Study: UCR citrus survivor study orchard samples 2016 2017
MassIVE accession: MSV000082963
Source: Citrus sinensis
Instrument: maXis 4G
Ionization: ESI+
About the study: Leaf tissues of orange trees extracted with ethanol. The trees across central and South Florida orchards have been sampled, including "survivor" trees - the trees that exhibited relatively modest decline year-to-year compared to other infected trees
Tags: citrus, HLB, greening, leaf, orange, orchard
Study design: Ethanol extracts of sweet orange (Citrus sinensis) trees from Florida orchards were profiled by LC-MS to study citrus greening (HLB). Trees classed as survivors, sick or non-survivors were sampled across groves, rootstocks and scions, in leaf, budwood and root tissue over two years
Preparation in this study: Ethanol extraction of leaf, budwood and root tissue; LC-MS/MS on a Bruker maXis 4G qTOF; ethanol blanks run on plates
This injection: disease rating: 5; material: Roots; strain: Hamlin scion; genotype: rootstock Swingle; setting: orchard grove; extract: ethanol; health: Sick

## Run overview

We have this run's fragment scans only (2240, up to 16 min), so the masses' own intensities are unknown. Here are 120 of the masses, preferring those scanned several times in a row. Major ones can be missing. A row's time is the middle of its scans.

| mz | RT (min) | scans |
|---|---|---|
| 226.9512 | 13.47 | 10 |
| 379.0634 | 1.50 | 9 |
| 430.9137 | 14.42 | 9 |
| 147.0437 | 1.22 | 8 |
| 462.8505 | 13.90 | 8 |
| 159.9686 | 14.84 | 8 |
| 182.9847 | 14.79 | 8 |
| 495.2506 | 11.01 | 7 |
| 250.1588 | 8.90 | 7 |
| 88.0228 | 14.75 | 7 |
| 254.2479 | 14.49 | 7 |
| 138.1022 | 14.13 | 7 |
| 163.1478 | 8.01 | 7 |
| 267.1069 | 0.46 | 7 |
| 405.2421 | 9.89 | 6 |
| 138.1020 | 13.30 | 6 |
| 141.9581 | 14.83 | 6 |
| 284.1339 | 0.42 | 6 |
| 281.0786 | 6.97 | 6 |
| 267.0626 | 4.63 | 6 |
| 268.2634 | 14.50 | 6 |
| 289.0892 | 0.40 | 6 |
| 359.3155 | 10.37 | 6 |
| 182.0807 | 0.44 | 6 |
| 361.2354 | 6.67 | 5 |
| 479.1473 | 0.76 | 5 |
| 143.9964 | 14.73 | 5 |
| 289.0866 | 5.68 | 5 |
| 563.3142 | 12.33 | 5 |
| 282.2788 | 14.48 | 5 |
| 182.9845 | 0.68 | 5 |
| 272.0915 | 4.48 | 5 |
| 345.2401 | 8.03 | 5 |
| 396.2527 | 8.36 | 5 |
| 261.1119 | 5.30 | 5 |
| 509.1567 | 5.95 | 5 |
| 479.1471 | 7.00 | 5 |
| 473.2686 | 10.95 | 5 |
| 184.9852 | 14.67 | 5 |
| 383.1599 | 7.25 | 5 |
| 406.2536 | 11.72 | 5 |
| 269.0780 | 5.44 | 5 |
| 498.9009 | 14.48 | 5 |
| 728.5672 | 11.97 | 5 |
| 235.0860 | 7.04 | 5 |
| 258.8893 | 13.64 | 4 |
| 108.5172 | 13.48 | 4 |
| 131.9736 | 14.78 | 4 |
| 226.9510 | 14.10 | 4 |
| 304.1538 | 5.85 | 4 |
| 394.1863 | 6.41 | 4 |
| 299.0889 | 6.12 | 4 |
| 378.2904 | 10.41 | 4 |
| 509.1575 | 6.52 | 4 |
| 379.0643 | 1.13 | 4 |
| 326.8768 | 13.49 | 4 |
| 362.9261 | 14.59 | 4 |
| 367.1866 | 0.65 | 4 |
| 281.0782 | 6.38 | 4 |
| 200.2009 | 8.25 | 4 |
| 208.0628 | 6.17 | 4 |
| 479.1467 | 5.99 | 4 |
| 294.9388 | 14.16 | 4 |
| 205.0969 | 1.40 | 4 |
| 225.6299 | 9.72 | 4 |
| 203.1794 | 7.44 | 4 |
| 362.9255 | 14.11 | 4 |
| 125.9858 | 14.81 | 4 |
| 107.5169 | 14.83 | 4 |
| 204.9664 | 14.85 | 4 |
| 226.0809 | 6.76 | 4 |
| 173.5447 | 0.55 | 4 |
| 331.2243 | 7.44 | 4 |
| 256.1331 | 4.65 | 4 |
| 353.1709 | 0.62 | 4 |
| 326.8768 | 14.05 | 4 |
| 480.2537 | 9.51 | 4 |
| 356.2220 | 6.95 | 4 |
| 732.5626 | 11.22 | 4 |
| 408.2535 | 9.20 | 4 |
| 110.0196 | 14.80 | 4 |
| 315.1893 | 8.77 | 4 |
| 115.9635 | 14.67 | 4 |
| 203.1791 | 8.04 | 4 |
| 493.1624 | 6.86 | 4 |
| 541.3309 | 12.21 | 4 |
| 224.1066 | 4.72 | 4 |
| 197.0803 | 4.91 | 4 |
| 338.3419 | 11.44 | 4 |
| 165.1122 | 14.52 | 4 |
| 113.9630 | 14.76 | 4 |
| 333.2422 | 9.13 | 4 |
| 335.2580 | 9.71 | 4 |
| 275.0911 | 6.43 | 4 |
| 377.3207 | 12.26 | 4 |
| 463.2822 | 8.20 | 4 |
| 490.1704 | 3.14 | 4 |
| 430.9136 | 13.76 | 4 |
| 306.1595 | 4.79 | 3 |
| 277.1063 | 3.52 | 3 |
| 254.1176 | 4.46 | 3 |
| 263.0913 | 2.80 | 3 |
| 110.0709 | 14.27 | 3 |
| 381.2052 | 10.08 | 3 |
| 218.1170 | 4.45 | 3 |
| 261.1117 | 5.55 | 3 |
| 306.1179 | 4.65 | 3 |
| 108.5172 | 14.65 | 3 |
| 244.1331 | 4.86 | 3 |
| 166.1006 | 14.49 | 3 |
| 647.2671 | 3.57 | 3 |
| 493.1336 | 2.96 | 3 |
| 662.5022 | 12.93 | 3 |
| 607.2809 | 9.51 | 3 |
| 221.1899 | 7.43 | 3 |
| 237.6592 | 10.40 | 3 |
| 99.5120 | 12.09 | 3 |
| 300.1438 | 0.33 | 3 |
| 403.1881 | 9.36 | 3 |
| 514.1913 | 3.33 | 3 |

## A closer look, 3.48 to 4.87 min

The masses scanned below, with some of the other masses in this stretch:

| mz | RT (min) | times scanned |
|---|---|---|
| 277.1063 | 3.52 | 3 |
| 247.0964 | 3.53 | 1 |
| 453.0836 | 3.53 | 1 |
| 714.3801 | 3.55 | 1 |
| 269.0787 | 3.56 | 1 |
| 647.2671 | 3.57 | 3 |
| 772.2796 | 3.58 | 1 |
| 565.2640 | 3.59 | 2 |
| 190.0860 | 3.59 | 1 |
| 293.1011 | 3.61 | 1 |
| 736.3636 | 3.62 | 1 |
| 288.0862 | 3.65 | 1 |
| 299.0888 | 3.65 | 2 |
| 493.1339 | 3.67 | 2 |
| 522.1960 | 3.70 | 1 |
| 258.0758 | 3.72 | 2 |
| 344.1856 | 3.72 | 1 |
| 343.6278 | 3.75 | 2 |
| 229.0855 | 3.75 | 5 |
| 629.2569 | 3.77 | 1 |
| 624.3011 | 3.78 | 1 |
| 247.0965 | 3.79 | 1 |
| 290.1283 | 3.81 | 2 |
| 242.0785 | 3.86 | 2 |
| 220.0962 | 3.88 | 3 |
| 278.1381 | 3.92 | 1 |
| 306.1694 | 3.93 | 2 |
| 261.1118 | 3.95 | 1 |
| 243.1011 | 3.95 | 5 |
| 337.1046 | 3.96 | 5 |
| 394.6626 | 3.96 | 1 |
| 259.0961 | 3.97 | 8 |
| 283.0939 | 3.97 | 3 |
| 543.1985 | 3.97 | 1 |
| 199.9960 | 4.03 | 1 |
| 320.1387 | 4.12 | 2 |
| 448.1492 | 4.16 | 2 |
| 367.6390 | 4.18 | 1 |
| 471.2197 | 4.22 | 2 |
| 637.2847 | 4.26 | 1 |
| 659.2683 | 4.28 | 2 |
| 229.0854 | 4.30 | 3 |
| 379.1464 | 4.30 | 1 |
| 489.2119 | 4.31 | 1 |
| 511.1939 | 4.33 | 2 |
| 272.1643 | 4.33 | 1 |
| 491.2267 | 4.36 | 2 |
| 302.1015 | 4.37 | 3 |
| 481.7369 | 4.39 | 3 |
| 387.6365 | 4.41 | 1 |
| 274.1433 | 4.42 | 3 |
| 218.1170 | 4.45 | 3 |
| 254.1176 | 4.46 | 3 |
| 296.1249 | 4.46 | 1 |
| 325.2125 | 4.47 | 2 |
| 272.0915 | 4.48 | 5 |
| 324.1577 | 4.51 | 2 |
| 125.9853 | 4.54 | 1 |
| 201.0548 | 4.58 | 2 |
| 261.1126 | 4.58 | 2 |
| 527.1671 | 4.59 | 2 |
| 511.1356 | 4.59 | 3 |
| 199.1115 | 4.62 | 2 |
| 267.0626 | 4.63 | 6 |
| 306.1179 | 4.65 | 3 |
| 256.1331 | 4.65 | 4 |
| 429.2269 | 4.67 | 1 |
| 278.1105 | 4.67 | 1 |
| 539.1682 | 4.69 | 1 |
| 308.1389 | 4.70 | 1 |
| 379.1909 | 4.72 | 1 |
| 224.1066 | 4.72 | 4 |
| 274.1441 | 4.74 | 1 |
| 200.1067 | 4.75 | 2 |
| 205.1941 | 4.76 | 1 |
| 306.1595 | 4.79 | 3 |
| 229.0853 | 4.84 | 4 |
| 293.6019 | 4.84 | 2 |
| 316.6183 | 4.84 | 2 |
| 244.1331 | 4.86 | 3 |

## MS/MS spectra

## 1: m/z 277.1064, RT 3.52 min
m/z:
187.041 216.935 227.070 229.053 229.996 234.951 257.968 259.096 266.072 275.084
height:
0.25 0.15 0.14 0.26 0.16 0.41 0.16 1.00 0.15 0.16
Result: Tentative composition C15H17O5+.

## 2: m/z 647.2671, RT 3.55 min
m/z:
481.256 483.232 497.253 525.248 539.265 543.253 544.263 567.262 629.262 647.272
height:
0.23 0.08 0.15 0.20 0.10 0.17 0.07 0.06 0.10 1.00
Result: Tentative composition C31H44NaO13+. Estimated probability 0.58.
Peaks: 647.272 precursor | 543.253 C28H40NaO9+ (C3H4O4 lost) | 539.265 C29H40NaO8+ (C2H4O5 lost) | 483.232 C26H36NaO7+ (C5H8O6 lost)

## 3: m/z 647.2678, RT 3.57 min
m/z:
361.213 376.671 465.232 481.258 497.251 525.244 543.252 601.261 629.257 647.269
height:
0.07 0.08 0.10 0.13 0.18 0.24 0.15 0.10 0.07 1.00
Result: Tentative composition C31H44NaO13+. Estimated probability 0.73.
Peaks: 647.269 precursor | 629.257 C31H42NaO12+ (H2O lost) | 601.261 C30H42NaO11+ (CH2O2 lost) | 543.252 C28H40NaO9+ (C3H4O4 lost)

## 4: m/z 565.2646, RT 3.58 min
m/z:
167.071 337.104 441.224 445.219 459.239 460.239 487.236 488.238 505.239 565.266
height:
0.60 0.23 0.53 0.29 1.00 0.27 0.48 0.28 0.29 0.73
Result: Tentative composition C29H41O11+. Estimated probability 0.81.
Peaks: 565.266 precursor | 505.239 C27H37O9+ (C2H4O2 lost) | 487.236 C27H35O8+ (C2H6O3 lost) | 459.239 C26H35O7+ (C3H6O4 lost) | 445.219 C25H33O7+ (C4H8O4 lost) | 441.224 C26H33O6+ (C3H8O5 lost) | 167.071 C9H11O3+

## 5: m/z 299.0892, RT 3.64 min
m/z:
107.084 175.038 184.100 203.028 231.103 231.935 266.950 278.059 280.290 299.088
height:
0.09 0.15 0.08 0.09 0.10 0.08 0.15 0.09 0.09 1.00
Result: Tentative composition C15H16NaO5+. A better scan would help confirm this.

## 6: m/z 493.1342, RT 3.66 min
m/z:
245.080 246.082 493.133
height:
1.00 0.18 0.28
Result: Tentative composition C23H25O12+. Estimated probability 0.89.
Peaks: 493.133 precursor | 245.080 C14H13O4+

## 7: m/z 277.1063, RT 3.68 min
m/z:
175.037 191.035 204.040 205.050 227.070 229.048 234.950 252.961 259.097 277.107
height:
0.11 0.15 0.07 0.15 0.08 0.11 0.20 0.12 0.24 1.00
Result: Likely formula C15H16O5 ([M+H]+, ion C15H17O5+). Estimated probability 0.89.
Possible structures for C15H16O5 [M+H]+ (probability): Methoxy rutaretin, COc1c2c(cc3ccc(=O)oc13)CC(C(C)(C)O)O2, p=0.06 | COc1c2c(cc3occc(=O)c13)OC(C(C)(C)O)C2 (in silico), p=0.05 | COc1c2c(cc3oc(=O)ccc13)OC(C(C)(C)O)C2, p=0.04 | other, p=0.85
Peaks: 277.107 precursor | 259.097 C15H15O4+ (H2O lost) | 229.048 C13H9O4+ | 227.070 C14H11O3+ | 205.050 C11H9O4+ (C4H8O lost) | 191.035 C10H7O4+ (C5H10O lost) | 175.037 C10H7O3+ (C5H10O2 lost)

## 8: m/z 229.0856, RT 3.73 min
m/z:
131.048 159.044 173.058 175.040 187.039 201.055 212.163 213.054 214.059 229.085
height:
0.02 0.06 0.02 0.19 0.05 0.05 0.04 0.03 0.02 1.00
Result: Likely formula C14H12O3 ([M+H]+, ion C14H13O3+). Estimated probability 0.81.
Possible structures for C14H12O3 [M+H]+ (probability): Seselin, CC1(C)C=Cc2c(ccc3ccc(=O)oc23)O1, p=0.09 | angenomalin, C=C(C)C1Cc2c(ccc3ccc(=O)oc23)O1, p=0.07 | other, p=0.84
Peaks: 229.085 precursor | 213.054 C13H9O3+ (CH4 lost) | 201.055 C12H9O3+ (C2H4 lost) | 187.039 C11H7O3+ (C3H6 lost) | 175.040 C10H7O3+ (C4H6 lost) | 159.044 C10H7O2+ (C4H6O lost) | 131.048 C9H7O+ (C5H6O2 lost)

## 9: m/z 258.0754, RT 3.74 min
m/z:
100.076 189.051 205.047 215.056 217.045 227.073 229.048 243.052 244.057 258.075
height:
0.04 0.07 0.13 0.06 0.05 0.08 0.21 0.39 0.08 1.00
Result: Tentative composition C14H12NO4+. A better scan would help confirm this. Estimated probability 0.82.
Peaks: 258.075 precursor | 229.048 C13H9O4+ (CH3N lost)

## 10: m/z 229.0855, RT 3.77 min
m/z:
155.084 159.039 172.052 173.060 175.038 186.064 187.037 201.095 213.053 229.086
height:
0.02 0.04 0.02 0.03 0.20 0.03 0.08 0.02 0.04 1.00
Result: Ion formula C14H13O3+; adduct and structure open. Estimated probability 1.00. Class: Coumarins and derivatives.
Possible structures (probability): Marmesin, CC(C)(O)C1Cc2cc3ccc(=O)oc3cc2O1 as [M+H-H2O]+, p=0.06 | 2-prop-1-en-2-yl-2,3-dihydrofuro[2,3-g]chromen-6-one, C=C(C)C1Cc2cc3oc(=O)ccc3cc2O1 as [M+H]+, p=0.05 | other, p=0.89
Peaks: 229.086 precursor | 213.053 C13H9O3+ (CH4 lost) | 187.037 C11H7O3+ (C3H6 lost) | 175.038 C10H7O3+ (C4H6 lost) | 173.060 C11H9O2+ (C3H4O lost)

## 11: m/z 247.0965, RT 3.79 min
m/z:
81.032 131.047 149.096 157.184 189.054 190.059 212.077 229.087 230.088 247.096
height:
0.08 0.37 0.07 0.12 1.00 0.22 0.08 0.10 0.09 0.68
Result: Likely formula C14H14O4 ([M+H]+, ion C14H15O4+). A better scan would help confirm this. Estimated probability 0.76.
Possible structures for C14H14O4 [M+H]+ (probability): Diallyl phthalate, C=CCOC(=O)c1ccccc1C(=O)OCC=C, p=0.09 | 7-methoxy-8-(3-oxobutyl)chromen-2-one, COc1ccc2ccc(=O)oc2c1CCC(C)=O, p=0.07 | other, p=0.84
Peaks: 247.096 precursor | 229.087 C14H13O3+ (H2O lost) | 189.054 C11H9O3+ (C3H6O lost) | 149.096 C10H13O+ (C4H2O3 lost) | 81.032 C5H5O+ (C9H10O3 lost)

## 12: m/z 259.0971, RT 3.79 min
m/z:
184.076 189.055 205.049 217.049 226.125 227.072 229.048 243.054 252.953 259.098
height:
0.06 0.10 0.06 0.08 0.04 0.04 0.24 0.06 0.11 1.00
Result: Ion formula C15H15O4+; adduct and structure open.

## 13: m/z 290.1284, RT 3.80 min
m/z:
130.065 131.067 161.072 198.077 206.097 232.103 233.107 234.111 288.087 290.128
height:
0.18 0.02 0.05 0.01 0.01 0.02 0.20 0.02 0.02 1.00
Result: Likely formula C18H15N3O ([M+H]+, ion C18H16N3O+). Estimated probability 0.91.
Peaks: 290.128 precursor | 233.107 C16H13N2+ (C2H3NO lost) | 206.097 C15H12N+ (C3H4N2O lost) | 161.072 C9H9N2O+ (C9H7N lost) | 130.065 C9H8N+ (C9H8N2O lost)

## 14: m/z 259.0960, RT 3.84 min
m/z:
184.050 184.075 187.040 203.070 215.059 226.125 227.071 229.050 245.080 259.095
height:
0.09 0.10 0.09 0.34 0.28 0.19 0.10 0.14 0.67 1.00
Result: Ion formula C15H15O4+; adduct and structure open. Estimated probability 0.94.
Peaks: 259.095 precursor | 245.080 C14H13O4+ (CH2 lost) | 229.050 C13H9O4+ (C2H6 lost) | 227.071 C14H11O3+ (CH4O lost) | 203.070 C12H11O3+ (C3H4O lost)

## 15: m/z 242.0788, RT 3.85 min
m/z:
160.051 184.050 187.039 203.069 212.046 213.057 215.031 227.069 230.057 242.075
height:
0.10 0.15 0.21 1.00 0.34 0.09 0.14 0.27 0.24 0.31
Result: Tentative composition C12H13NNaO3+. A better scan would help confirm this. Estimated probability 0.71.
Peaks: 242.075 precursor | 187.039 C11H7O3+

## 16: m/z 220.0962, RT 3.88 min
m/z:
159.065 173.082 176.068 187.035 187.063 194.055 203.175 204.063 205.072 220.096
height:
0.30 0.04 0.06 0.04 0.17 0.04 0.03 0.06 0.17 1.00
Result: Ion formula C12H14NO3+; adduct and structure open. A better scan would help confirm this.

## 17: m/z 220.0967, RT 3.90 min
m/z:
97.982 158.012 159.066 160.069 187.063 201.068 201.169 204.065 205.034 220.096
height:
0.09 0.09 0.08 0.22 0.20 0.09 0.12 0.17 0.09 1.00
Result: Tentative composition C12H14NO3+.

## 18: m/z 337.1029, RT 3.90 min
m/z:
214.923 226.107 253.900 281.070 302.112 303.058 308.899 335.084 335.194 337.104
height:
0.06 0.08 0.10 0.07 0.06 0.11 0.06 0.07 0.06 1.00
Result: Tentative composition C18H18NaO5+. This ion alone may not settle the call.

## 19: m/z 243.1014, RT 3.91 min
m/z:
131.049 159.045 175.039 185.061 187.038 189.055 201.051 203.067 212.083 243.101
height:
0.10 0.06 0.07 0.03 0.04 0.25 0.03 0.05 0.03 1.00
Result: Ion formula C15H15O3+; adduct and structure open. Estimated probability 1.00.
Peaks: 243.101 precursor | 189.055 C11H9O3+ (C4H6 lost) | 187.038 C11H7O3+ (C4H8 lost) | 175.039 C10H7O3+ (C5H8 lost) | 131.049 C9H7O+ (C6H8O2 lost)

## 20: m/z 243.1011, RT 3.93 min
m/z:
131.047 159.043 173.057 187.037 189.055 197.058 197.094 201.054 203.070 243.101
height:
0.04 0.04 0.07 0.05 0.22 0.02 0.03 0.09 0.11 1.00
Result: Ion formula C15H15O3+; adduct and structure open. Estimated probability 0.99.
Peaks: 243.101 precursor | 203.070 C12H11O3+ (C3H4 lost) | 201.054 C12H9O3+ (C3H6 lost) | 197.058 C13H9O2+ (C2H6O lost) | 189.055 C11H9O3+ (C4H6 lost) | 187.037 C11H7O3+ (C4H8 lost) | 159.043 C10H7O2+ (C5H8O lost) | 131.047 C9H7O+ (C6H8O2 lost)

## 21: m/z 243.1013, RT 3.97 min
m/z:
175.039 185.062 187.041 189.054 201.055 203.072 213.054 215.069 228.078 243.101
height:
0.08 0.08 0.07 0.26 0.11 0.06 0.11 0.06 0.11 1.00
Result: Ion formula C15H15O3+; adduct and structure open. Estimated probability 1.00.
Peaks: 243.101 precursor | 215.069 C13H11O3+ (C2H4 lost) | 213.054 C13H9O3+ (C2H6 lost) | 203.072 C12H11O3+ (C3H4 lost) | 201.055 C12H9O3+ (C3H6 lost) | 189.054 C11H9O3+ (C4H6 lost) | 175.039 C10H7O3+ (C5H8 lost)

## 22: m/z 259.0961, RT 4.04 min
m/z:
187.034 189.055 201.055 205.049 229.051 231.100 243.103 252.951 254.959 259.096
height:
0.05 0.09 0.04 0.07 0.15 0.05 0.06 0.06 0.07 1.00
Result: Ion formula C15H15O4+; adduct and structure open. Estimated probability 0.97.
Peaks: 259.096 precursor | 231.100 C14H15O3+ (CO lost) | 229.051 C13H9O4+ (C2H6 lost) | 205.049 C11H9O4+ (C4H6 lost) | 201.055 C12H9O3+ (C3H6O lost) | 189.055 C11H9O3+ (C4H6O lost)

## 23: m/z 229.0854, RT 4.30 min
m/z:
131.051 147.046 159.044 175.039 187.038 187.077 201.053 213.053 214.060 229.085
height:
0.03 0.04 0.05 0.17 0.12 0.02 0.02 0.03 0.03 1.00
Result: Likely formula C14H12O3 ([M+H]+, ion C14H13O3+). Estimated probability 0.93.
Possible structures for C14H12O3 [M+H]+ (probability): Seselin, CC1(C)C=Cc2c(ccc3ccc(=O)oc23)O1, p=0.19 | Xanthyletin, CC1(C)C=Cc2cc3ccc(=O)oc3cc2O1, p=0.11 | other, p=0.70
Peaks: 229.085 precursor | 213.053 C13H9O3+ (CH4 lost) | 201.053 C12H9O3+ (C2H4 lost) | 187.038 C11H7O3+ (C3H6 lost) | 175.039 C10H7O3+ (C4H6 lost) | 159.044 C10H7O2+ (C4H6O lost)

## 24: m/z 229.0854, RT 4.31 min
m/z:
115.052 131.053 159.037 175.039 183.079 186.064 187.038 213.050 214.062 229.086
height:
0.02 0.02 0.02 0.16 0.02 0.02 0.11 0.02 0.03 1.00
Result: Ion formula C14H13O3+; adduct and structure open. Estimated probability 1.00.
Possible structures for C14H12O3 [M+H]+ (probability): angenomalin, C=C(C)C1Cc2c(ccc3ccc(=O)oc23)O1, p=0.10 | 2-prop-1-en-2-yl-2,3-dihydrofuro[2,3-g]chromen-6-one, C=C(C)C1Cc2cc3oc(=O)ccc3cc2O1, p=0.07 | other, p=0.83
Peaks: 229.086 precursor | 187.038 C11H7O3+ (C3H6 lost) | 183.079 C13H11O+ (CH2O2 lost) | 175.039 C10H7O3+ (C4H6 lost)

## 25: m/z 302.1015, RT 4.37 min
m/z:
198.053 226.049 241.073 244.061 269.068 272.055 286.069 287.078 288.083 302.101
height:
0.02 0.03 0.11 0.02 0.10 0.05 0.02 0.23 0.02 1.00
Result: Likely formula C16H15NO5 ([M+H]+, ion C16H16NO5+). Estimated probability 0.99.
Possible structures for C16H15NO5 [M+H]+ (probability): Citpressine I, COc1cc(O)c2c(=O)c3ccc(O)c(OC)c3n(C)c2c1, p=0.15 | grandisine I, COc1cc(O)c2c(=O)c3ccc(OC)c(O)c3n(C)c2c1, p=0.05 | other, p=0.80
Peaks: 302.101 precursor | 286.069 C15H12NO5+ (CH4 lost) | 272.055 C14H10NO5+ (C2H6 lost) | 244.061 C13H10NO4+ (C3H6O lost) | 226.049 C13H8NO3+ (C3H8O2 lost) | 198.053 C12H8NO2+ (C4H8O3 lost)

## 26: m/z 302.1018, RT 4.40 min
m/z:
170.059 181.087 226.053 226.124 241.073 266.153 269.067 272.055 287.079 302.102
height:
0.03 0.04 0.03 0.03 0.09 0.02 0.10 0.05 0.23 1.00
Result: Likely formula C16H15NO5 ([M+H]+, ion C16H16NO5+). Estimated probability 0.94. Class: Quinolines and derivatives.
Possible structures for C16H15NO5 [M+H]+ (probability): Citpressine I, COc1cc(O)c2c(=O)c3ccc(O)c(OC)c3n(C)c2c1, p=0.15 | grandisine I, COc1cc(O)c2c(=O)c3ccc(OC)c(O)c3n(C)c2c1, p=0.05 | other, p=0.80
Peaks: 302.102 precursor | 272.055 C14H10NO5+ (C2H6 lost) | 181.087 C10H13O3+ (C6H3NO2 lost) | 170.059 C11H8NO+ (C5H8O4 lost)

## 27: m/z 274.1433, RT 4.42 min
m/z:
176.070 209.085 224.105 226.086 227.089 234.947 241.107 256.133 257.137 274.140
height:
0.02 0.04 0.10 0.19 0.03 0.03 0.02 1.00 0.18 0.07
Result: Likely formula C16H19NO3 ([M+H]+, ion C16H20NO3+). Estimated probability 0.98.
Possible structures for C16H19NO3 [M+H]+ (probability): COc1c(C=CC(C)(C)O)c(=O)n(C)c2ccccc12, p=0.45 | other, p=0.55
Peaks: 256.133 C16H18NO2+ (H2O lost) | 226.086 C14H12NO2+ | 224.105 C15H14NO+

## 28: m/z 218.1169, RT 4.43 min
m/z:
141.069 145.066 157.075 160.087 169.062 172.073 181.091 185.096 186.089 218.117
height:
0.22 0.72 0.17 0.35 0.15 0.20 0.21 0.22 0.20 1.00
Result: Tentative composition C13H16NO2+.

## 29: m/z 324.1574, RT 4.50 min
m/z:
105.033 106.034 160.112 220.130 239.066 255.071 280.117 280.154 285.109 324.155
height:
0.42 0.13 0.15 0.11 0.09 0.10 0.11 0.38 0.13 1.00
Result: Small ions: 160.112 C11H14N+. Formula: undetermined. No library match.

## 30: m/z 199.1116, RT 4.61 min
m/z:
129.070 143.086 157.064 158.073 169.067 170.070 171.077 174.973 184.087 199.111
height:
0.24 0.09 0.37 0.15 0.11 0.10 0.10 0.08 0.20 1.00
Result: Ion formula C14H15O+; adduct and structure open. Estimated probability 1.00.
Peaks: 199.111 precursor | 157.064 C11H9O+ (C3H6 lost) | 143.086 C11H11+ (C3H4O lost) | 129.070 C10H9+ (C4H6O lost)

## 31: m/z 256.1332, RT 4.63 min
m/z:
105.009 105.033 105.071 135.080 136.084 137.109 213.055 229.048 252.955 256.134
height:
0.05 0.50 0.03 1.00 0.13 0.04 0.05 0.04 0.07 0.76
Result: Ion formula C16H18NO2+; adduct and structure open. Estimated probability 1.00.
Peaks: 256.134 precursor | 135.080 C9H11O+ (C7H7NO lost) | 105.033 C7H5O+ (C9H13NO lost)

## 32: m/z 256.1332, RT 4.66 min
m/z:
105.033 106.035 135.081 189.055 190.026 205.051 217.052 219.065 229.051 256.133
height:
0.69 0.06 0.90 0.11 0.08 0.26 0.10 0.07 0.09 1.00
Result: Ion formula C16H18NO2+; adduct and structure open. Estimated probability 1.00.
Peaks: 256.133 precursor | 135.081 C9H11O+ (C7H7NO lost) | 105.033 C7H5O+ (C9H13NO lost)

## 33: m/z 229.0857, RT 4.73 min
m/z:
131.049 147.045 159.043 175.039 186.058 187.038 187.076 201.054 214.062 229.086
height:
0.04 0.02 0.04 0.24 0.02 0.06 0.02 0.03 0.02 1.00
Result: Ion formula C14H13O3+; adduct and structure open. Estimated probability 1.00.
Peaks: 229.086 precursor | 201.054 C12H9O3+ (C2H4 lost) | 187.076 C12H11O2+ (C2H2O lost) | 187.038 C11H7O3+ (C3H6 lost) | 175.039 C10H7O3+ (C4H6 lost) | 159.043 C10H7O2+ (C4H6O lost) | 147.045 C9H7O2+ (C5H6O lost) | 131.049 C9H7O+ (C5H6O2 lost)

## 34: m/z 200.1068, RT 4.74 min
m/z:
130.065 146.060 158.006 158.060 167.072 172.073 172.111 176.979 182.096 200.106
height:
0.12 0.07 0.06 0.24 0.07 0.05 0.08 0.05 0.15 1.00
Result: Ion formula C13H14NO+; adduct and structure open. Estimated probability 0.99.
Possible structures for C13H13NO [M+H]+ (probability): 1,2,3,4-Tetrahydro-acridin-9-ol, Oc1c2c(nc3ccccc13)CCCC2, p=0.13 | other, p=0.87
Peaks: 200.106 precursor | 182.096 C13H12N+ (H2O lost) | 172.111 C12H14N+ (CO lost) | 158.060 C10H8NO+ (C3H6 lost) | 146.060 C9H8NO+ (C4H6 lost) | 130.065 C9H8N+ (C4H6O lost)

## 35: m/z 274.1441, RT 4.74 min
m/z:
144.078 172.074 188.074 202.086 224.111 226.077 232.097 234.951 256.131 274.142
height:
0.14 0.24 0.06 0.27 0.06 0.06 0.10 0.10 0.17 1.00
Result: Ion formula C16H20NO3+; adduct and structure open. Estimated probability 0.98.
Peaks: 274.142 precursor | 256.131 C16H18NO2+ (H2O lost) | 232.097 C13H14NO3+ (C3H6 lost) | 202.086 C12H12NO2+ (C4H8O lost) | 172.074 C11H10NO+ (C5H10O2 lost)

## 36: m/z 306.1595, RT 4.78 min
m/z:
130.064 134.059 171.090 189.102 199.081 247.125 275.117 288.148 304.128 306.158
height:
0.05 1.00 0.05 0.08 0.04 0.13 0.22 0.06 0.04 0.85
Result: Likely formula C19H19N3O ([M+H]+, ion C19H20N3O+). Estimated probability 0.97.
Peaks: 306.158 precursor | 288.148 C19H18N3+ (H2O lost) | 275.117 C18H15N2O+ (CH5N lost) | 189.102 C11H13N2O+ (C8H7N lost) | 134.059 C8H8NO+ (C11H12N2 lost) | 130.064 C9H8N+ (C10H12N2O lost)

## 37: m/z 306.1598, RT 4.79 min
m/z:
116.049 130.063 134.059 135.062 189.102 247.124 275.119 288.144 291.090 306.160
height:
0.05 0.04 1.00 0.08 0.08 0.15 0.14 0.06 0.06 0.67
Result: Likely formula C19H19N3O ([M+H]+, ion C19H20N3O+). Estimated probability 0.98.
Peaks: 306.160 precursor | 275.119 C18H15N2O+ (CH5N lost) | 247.124 C17H15N2+ (C2H5NO lost) | 189.102 C11H13N2O+ (C8H7N lost) | 134.059 C8H8NO+ (C11H12N2 lost) | 116.049 C8H6N+ (C11H14N2O lost)

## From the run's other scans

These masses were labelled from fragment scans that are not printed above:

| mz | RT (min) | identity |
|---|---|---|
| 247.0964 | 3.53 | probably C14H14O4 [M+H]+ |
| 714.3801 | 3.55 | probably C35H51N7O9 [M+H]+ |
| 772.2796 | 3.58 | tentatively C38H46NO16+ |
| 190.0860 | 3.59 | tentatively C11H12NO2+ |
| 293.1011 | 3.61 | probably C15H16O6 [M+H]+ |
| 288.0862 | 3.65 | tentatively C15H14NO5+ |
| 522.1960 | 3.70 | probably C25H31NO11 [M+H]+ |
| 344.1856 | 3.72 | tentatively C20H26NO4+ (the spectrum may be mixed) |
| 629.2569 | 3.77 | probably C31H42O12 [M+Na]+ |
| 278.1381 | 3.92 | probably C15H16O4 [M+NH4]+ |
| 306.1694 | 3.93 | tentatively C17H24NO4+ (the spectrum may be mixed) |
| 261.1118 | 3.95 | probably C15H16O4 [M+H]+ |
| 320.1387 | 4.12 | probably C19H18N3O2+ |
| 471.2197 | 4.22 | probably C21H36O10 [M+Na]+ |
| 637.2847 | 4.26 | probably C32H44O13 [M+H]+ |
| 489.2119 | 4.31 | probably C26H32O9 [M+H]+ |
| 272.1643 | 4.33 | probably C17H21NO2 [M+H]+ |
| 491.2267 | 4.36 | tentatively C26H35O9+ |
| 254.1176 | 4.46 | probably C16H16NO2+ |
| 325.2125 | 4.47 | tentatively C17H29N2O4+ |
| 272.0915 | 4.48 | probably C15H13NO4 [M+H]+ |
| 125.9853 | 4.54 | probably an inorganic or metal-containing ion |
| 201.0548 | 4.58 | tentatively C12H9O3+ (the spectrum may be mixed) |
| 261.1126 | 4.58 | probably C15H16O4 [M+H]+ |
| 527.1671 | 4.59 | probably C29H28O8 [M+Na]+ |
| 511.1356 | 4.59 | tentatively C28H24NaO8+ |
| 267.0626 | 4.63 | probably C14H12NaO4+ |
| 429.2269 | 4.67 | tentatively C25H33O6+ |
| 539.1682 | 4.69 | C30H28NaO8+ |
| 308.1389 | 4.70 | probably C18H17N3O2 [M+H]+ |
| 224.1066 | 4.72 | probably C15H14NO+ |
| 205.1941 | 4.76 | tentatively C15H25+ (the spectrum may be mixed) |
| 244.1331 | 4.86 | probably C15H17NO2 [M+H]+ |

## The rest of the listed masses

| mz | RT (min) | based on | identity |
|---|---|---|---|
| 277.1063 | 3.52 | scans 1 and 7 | probably C15H16O5 [M+H]+ |
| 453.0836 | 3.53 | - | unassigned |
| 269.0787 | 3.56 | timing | probably [M+Na]+ of the molecule that gives 247.0964 (C14H14O4) |
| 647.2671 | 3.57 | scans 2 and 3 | tentatively C31H44NaO13+ |
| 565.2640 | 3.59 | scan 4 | tentatively C29H41O11+ |
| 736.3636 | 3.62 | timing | probably [M+Na]+ of the molecule that gives 714.3801 (C35H51N7O9) |
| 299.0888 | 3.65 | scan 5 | tentatively C15H16NaO5+ |
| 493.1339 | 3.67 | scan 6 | tentatively C23H25O12+ |
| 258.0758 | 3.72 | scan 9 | tentatively C14H12NO4+ |
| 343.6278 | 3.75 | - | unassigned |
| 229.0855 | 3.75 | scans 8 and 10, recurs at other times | probably C14H12O3 [M+H]+ (perhaps background, or a peak's tail) |
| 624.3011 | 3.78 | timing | probably [M+NH4]+ of the molecule that gives 629.2569 (C31H42O12) |
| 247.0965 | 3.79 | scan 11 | probably C14H14O4 [M+H]+ |
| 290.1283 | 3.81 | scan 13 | probably C18H15N3O [M+H]+ |
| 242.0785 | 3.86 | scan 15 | tentatively C12H13NNaO3+ |
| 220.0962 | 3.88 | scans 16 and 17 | probably C12H14NO3+ |
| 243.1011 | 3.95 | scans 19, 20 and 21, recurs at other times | C15H15O3+ (perhaps background, or a peak's tail) |
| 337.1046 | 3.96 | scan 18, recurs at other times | tentatively C18H18NaO5+ (perhaps background, or a peak's tail) |
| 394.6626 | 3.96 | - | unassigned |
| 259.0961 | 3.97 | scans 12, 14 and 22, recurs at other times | probably C15H15O4+ (perhaps background, or a peak's tail) |
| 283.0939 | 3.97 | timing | probably [M+Na]+ of the molecule that gives 261.1118 (C15H16O4) |
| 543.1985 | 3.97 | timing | probably [2M+Na]+ of the molecule that gives 261.1118 (C15H16O4) |
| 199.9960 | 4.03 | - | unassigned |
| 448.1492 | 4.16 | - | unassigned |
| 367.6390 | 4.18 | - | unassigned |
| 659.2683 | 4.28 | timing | probably [M+Na]+ of the molecule that gives 637.2847 (C32H44O13) |
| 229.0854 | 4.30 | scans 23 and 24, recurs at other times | probably C14H12O3 [M+H]+ (perhaps background, or a peak's tail) |
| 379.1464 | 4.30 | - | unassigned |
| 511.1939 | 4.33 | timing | probably [M+Na]+ of the molecule that gives 489.2119 (C26H32O9) |
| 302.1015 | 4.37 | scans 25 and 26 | probably C16H15NO5 [M+H]+ |
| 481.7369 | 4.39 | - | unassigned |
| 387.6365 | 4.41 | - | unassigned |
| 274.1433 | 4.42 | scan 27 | probably C16H19NO3 [M+H]+ |
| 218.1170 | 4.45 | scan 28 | tentatively C13H16NO2+ |
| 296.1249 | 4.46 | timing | probably [M+Na]+ of the molecule that gives 274.1433 (C16H19NO3) |
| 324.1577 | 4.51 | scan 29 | unassigned |
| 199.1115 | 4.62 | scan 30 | C14H15O+ |
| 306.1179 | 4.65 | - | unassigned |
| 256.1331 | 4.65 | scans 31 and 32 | C16H18NO2+ |
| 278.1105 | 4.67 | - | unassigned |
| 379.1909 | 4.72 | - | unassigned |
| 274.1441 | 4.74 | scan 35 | C16H20NO3+ |
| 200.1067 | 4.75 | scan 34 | C13H14NO+ |
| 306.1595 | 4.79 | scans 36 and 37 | probably C19H19N3O [M+H]+ |
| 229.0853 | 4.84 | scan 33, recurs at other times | C14H13O3+ (perhaps background, or a peak's tail) |
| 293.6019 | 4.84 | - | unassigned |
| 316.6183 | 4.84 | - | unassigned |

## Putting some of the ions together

- At 3.53 min, 2 masses probably come from one molecule, C14H14O4: 247.0964 [M+H]+ and 269.0787 [M+Na]+.
- At 3.55 min, 2 masses probably come from one molecule, C35H51N7O9: 714.3801 [M+H]+ and 736.3636 [M+Na]+.
- At 3.77 min, 2 masses probably come from one molecule, C31H42O12: 629.2569 [M+Na]+ and 624.3011 [M+NH4]+.
- At 3.95 min, 3 masses probably come from one molecule, C15H16O4: 261.1118 [M+H]+, 283.0939 [M+Na]+ and 543.1985 [2M+Na]+.
- At 4.26 min, 2 masses probably come from one molecule, C32H44O13: 637.2847 [M+H]+ and 659.2683 [M+Na]+.
- At 4.31 min, 2 masses probably come from one molecule, C26H32O9: 489.2119 [M+H]+ and 511.1939 [M+Na]+.
- At 4.42 min, 2 masses probably come from one molecule, C16H19NO3: 274.1433 [M+H]+ and 296.1249 [M+Na]+.